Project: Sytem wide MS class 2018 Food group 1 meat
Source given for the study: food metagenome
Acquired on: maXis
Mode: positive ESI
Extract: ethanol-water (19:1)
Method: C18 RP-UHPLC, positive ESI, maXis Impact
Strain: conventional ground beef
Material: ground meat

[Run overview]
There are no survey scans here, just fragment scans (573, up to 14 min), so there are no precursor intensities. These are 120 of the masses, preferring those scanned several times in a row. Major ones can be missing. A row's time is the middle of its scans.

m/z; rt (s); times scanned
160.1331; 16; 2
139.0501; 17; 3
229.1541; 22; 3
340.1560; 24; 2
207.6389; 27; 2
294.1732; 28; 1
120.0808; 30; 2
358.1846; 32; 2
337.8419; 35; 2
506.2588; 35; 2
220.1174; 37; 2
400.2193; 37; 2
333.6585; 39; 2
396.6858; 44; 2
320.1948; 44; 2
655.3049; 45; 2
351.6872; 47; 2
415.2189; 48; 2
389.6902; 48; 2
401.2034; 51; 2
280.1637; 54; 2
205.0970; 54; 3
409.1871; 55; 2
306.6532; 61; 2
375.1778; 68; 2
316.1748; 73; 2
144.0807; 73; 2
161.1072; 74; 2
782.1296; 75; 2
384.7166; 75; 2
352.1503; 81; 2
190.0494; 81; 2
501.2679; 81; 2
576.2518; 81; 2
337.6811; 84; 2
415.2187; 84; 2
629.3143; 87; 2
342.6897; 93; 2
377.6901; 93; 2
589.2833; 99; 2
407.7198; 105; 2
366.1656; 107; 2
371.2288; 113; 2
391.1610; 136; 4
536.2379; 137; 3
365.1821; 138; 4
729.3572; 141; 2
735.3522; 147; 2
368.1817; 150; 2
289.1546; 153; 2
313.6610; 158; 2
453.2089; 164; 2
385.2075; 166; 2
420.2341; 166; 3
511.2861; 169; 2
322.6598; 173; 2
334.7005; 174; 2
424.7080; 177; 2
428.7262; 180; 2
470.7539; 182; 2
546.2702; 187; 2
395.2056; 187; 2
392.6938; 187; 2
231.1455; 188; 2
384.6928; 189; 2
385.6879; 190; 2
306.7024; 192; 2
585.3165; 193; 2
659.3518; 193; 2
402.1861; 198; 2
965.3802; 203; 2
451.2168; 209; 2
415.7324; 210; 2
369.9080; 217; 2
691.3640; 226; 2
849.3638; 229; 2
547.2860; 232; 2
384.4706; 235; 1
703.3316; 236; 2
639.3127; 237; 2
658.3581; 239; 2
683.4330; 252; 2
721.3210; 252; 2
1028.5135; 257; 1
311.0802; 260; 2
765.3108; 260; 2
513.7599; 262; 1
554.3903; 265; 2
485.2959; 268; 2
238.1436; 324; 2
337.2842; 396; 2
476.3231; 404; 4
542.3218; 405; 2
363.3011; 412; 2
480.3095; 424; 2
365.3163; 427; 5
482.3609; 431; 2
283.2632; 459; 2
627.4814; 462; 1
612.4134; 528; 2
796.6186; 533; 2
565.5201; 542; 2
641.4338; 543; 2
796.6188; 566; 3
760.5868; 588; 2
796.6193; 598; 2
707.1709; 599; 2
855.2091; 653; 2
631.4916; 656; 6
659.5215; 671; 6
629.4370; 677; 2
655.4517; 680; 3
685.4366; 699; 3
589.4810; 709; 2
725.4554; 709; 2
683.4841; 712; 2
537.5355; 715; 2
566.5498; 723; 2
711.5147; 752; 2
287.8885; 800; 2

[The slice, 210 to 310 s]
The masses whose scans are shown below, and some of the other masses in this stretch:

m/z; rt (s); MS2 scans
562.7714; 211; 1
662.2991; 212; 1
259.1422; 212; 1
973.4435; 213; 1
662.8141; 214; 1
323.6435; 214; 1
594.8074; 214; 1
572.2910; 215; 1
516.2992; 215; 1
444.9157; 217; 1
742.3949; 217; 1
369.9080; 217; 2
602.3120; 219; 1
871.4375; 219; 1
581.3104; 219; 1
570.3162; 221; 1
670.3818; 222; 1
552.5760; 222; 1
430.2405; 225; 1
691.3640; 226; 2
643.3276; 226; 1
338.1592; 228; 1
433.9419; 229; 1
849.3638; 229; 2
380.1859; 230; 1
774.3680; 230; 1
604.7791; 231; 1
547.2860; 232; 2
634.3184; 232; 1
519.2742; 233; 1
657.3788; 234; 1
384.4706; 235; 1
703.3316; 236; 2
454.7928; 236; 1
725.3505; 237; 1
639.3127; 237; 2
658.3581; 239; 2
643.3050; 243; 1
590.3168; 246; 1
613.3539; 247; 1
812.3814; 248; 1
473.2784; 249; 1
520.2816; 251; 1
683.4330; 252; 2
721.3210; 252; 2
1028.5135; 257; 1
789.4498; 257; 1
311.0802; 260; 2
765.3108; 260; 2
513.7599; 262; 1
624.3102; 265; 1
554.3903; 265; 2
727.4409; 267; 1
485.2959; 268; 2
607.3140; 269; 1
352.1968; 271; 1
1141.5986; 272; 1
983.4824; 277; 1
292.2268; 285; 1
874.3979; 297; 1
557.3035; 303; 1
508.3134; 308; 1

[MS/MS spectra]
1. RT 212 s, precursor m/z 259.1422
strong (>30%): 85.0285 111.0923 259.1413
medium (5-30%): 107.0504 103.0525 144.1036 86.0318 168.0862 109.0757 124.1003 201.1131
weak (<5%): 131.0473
C15H19N2O2+; most likely C15H18N2O2 as [M+H]+. No structure assigned. This scan alone may not settle the call.
Annotated peaks: 259.1413 C15H19N2O2+ precursor | 111.0923 C6H11N2+ | 109.0757 C6H9N2+ | 85.0285 C4H5O2+
Chance of each structure for C15H18N2O2 [M+H]+: 3-phenyl-2-(2,4,5-trimethylimidazol-1-yl)propanoic acid, Cc1nc(C)n(C(Cc2ccccc2)C(=O)O)c1C 35% | not listed 65%

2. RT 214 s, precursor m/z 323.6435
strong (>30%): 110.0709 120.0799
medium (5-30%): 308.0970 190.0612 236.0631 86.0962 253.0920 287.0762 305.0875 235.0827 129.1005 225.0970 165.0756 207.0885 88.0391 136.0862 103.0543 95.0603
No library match. No formula scored well. Fragments with one fitting formula: 120.0799 C8H10N+, 110.0709 C5H8N3+, 103.0543 C8H7+, 95.0603 C5H7N2+, 88.0391 C3H6NO2+, 86.0962 C5H12N+. Often a marker: 120.0799 (phenylalanine immonium), 110.0709 (histidine immonium); isomers are possible.

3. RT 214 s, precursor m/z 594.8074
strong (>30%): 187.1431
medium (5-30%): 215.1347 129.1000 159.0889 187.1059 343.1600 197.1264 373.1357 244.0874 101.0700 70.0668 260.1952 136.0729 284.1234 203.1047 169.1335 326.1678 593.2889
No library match. No formula scored well. Fragments with one fitting formula: 101.0700 C4H9N2O+.

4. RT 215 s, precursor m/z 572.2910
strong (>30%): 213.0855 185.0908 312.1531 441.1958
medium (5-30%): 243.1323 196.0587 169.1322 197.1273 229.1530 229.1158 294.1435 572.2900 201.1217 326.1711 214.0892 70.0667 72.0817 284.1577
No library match. No formula scored well.

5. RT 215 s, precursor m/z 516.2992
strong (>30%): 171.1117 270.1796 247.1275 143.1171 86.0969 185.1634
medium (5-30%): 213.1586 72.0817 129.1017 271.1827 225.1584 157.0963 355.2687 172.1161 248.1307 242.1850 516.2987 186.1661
C23H42N5O8+; most likely C23H41N5O8 as [M+H]+. No structure assigned. This scan alone may not settle the call.
Annotated peaks: 516.2987 C23H42N5O8+ precursor | 355.2687 C18H35N4O3+ | 242.1850 C12H24N3O2+ | 225.1584 C10H19N5O+• | 157.0963 C7H13N2O2+ | 143.1171 C7H15N2O+ | 86.0969 C5H12N+ | 72.0817 C4H10N+

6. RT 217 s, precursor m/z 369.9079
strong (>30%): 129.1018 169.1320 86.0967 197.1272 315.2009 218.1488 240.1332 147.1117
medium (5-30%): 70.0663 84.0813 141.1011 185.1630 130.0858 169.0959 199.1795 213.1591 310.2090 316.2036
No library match. No formula scored well. Fragments with one fitting formula: 86.0967 C5H12N+, 84.0813 C5H10N+. Often a marker: 86.0967 (leucine or isoleucine immonium), 84.0813 (lysine or pipecolate immonium); isomers are possible.

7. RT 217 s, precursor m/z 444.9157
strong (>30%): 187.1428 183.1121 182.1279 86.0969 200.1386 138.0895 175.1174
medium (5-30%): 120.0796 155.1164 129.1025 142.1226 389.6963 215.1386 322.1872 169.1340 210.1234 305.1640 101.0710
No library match. No formula scored well. Fragments with one fitting formula: 169.1340 C9H17N2O+, 101.0710 C4H9N2O+, 86.0969 C5H12N+. Often a marker: 86.0969 (leucine or isoleucine immonium); isomers are possible.

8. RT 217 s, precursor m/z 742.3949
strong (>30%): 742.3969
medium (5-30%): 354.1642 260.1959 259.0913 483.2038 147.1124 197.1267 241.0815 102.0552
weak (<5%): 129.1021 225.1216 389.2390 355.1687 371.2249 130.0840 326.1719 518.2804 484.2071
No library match. No formula scored well. Fragments with one fitting formula: 147.1124 C6H15N2O2+, 102.0552 C4H8NO2+.

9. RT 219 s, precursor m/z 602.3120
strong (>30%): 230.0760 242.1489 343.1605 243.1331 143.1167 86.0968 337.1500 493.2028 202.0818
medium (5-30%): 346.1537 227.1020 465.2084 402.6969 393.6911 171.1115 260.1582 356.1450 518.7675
C25H44N7O10+; most likely C25H43N7O10 as [M+H]+. No structure assigned. This scan alone may not settle the call.
Annotated peaks: 493.2028 C23H31N3O9+• | 356.1450 C15H22N3O7+ | 346.1537 C18H22N2O5+• | 243.1331 C11H19N2O4+ | 242.1489 C11H20N3O3+ | 227.1020 C10H15N2O4+ | 202.0818 C7H12N3O4+ | 86.0968 C5H12N+

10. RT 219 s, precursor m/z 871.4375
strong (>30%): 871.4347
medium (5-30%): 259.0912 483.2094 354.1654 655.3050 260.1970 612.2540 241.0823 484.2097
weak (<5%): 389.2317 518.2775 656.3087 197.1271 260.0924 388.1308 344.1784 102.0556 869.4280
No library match. No formula scored well. Fragments with one fitting formula: 102.0556 C4H8NO2+.

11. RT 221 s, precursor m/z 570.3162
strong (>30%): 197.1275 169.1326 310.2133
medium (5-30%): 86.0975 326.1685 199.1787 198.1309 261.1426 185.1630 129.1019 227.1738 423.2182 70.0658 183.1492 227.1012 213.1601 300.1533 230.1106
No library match. No formula scored well. Fragments with one fitting formula: 70.0658 C4H8N+.

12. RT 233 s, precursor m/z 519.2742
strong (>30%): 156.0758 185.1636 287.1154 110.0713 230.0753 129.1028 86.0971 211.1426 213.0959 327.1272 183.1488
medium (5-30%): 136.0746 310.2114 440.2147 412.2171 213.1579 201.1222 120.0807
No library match. No formula scored well. Fragments with one fitting formula: 156.0758 C6H10N3O2+, 120.0807 C8H10N+, 86.0971 C5H12N+. Often a marker: 120.0807 (phenylalanine immonium), 86.0971 (leucine or isoleucine immonium); isomers are possible.

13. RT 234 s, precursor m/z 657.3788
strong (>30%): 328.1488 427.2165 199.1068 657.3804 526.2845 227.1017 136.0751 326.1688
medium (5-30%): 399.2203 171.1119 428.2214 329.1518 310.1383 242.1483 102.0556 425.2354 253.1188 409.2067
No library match. No formula scored well. Fragments with one fitting formula: 102.0556 C4H8NO2+.

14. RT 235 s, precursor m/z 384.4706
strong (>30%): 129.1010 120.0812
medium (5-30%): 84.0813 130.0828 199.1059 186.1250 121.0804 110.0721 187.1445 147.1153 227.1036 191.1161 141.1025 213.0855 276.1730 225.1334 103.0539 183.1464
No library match. No formula scored well. Fragments with one fitting formula: 141.1025 C7H13N2O+, 120.0812 C8H10N+, 103.0539 C8H7+, 84.0813 C5H10N+. Often a marker: 120.0812 (phenylalanine immonium), 84.0813 (lysine or pipecolate immonium); isomers are possible.

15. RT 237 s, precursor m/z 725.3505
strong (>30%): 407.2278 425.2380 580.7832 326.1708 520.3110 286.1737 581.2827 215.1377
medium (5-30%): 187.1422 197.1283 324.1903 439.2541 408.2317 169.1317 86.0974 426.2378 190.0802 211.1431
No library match. No formula scored well.

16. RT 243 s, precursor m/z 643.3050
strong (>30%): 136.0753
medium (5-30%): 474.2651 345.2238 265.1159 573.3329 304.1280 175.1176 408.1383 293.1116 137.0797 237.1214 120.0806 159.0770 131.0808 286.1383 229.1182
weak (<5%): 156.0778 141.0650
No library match. No formula scored well. Fragments with one fitting formula: 131.0808 C5H11N2O2+, 120.0806 C8H10N+.

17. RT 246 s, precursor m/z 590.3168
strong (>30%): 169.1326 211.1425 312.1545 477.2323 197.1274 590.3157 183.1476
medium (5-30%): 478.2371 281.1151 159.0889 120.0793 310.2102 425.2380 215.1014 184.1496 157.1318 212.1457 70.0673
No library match. No formula scored well.

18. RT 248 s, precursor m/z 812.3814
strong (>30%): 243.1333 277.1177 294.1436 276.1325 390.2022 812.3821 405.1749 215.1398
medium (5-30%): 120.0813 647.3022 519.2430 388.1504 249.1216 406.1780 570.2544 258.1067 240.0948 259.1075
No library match. No formula scored well. Fragments with one fitting formula: 120.0813 C8H10N+. Often a marker: 120.0813 (phenylalanine immonium); isomers are possible.

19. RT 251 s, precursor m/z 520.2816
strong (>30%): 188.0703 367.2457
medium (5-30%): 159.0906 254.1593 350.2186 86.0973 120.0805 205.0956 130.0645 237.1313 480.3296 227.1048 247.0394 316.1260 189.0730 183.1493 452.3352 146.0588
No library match. No formula scored well. Fragments with one fitting formula: 130.0645 C9H8N+, 120.0805 C8H10N+, 86.0973 C5H12N+. Often a marker: 130.0645 (indole methylene), 120.0805 (phenylalanine immonium), 86.0973 (leucine or isoleucine immonium); isomers are possible.

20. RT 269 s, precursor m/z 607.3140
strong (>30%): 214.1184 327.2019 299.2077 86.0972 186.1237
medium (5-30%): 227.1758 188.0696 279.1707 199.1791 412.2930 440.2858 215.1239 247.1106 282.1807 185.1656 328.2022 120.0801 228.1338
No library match. No formula scored well. Fragments with one fitting formula: 120.0801 C8H10N+, 86.0972 C5H12N+. Often a marker: 86.0972 (leucine or isoleucine immonium); isomers are possible.

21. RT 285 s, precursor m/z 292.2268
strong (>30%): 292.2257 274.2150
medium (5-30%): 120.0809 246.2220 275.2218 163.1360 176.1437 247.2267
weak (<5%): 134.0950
C18H30NO2+; most likely C18H29NO2 as [M+H]+. No structure assigned.
Annotated peaks: 292.2257 C18H30NO2+ precursor | 274.2150 C18H28NO+ (loss of H2O) | 246.2220 C17H28N+ (loss of CH2O2) | 176.1437 C12H18N+ | 163.1360 C11H17N+• | 120.0809 C8H10N+

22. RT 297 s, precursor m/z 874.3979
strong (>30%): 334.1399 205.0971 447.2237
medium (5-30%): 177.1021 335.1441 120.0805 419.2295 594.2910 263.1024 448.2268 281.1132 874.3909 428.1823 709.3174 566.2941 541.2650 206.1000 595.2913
C44H56N7O12+; most likely C44H55N7O12 as [M+H]+. No structure assigned. Class: Carboxylic acids and derivatives.
Annotated peaks: 874.3909 C44H56N7O12+ precursor | 709.3174 C35H45N6O10+ | 205.0971 C11H13N2O2+ | 177.1021 C10H13N2O+ | 120.0805 C8H10N+
Chance of each structure for C44H55N7O12 [M+H]+: CCC(C)C(NC(=O)C(CCC(=O)O)NC(=O)C(Cc1ccccc1)NC(=O)CN)C(=O)NC(Cc1ccccc1)C(=O)NC(CC(=O)O)C(=O)NC(Cc1ccccc1)C(=O)O (in silico) 16% | not listed 84%

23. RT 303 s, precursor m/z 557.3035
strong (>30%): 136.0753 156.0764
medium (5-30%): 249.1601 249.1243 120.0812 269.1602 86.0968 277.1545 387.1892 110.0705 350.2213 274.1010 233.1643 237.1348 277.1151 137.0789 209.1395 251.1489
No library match. No formula scored well. Fragments with one fitting formula: 156.0764 C6H10N3O2+, 120.0812 C8H10N+, 110.0705 C5H8N3+, 86.0968 C5H12N+. Often a marker: 120.0812 (phenylalanine immonium), 110.0705 (histidine immonium), 86.0968 (leucine or isoleucine immonium); isomers are possible.

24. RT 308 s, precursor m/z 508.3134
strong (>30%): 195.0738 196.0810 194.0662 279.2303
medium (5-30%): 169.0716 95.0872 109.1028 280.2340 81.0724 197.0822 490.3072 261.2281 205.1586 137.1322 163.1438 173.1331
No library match. No formula scored well. Fragments with one fitting formula: 173.1331 C13H17+, 163.1438 C7H19N2O2+, 137.1322 C10H17+.

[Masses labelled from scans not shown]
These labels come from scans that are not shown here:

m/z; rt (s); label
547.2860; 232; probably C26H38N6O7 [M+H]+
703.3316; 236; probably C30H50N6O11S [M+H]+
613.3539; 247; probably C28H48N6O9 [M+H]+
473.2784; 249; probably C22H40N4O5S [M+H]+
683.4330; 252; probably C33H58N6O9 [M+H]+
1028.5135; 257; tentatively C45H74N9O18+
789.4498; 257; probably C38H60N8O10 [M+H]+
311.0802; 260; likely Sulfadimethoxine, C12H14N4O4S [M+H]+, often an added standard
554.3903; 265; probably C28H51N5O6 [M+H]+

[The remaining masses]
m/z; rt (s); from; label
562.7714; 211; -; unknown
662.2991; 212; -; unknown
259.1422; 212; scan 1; probably C15H18N2O2 [M+H]+
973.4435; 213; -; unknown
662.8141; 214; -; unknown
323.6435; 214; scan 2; unknown
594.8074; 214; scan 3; unknown
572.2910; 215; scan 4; unknown
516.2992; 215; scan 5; probably C23H41N5O8 [M+H]+
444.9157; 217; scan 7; unknown
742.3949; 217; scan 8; unknown
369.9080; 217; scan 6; unknown
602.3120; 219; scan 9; probably C25H43N7O10 [M+H]+
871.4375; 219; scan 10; unknown
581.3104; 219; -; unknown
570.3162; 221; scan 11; unknown
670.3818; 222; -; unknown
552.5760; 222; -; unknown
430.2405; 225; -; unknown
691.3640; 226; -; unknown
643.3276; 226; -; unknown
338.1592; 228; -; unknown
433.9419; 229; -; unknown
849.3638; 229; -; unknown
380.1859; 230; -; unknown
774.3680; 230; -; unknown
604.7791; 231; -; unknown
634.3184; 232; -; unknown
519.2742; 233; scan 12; unknown
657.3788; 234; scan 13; unknown
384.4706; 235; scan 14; unknown
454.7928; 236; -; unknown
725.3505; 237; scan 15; unknown
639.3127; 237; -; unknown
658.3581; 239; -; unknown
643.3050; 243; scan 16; unknown
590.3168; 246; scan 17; unknown
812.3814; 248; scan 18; unknown
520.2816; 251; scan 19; unknown
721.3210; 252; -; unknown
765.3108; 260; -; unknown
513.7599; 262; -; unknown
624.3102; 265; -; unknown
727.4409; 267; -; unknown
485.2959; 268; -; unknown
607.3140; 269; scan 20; unknown
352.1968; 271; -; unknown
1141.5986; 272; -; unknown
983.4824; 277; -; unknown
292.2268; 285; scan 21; probably C18H29NO2 [M+H]+
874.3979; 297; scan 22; probably C44H55N7O12 [M+H]+
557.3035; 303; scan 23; unknown
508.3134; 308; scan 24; unknown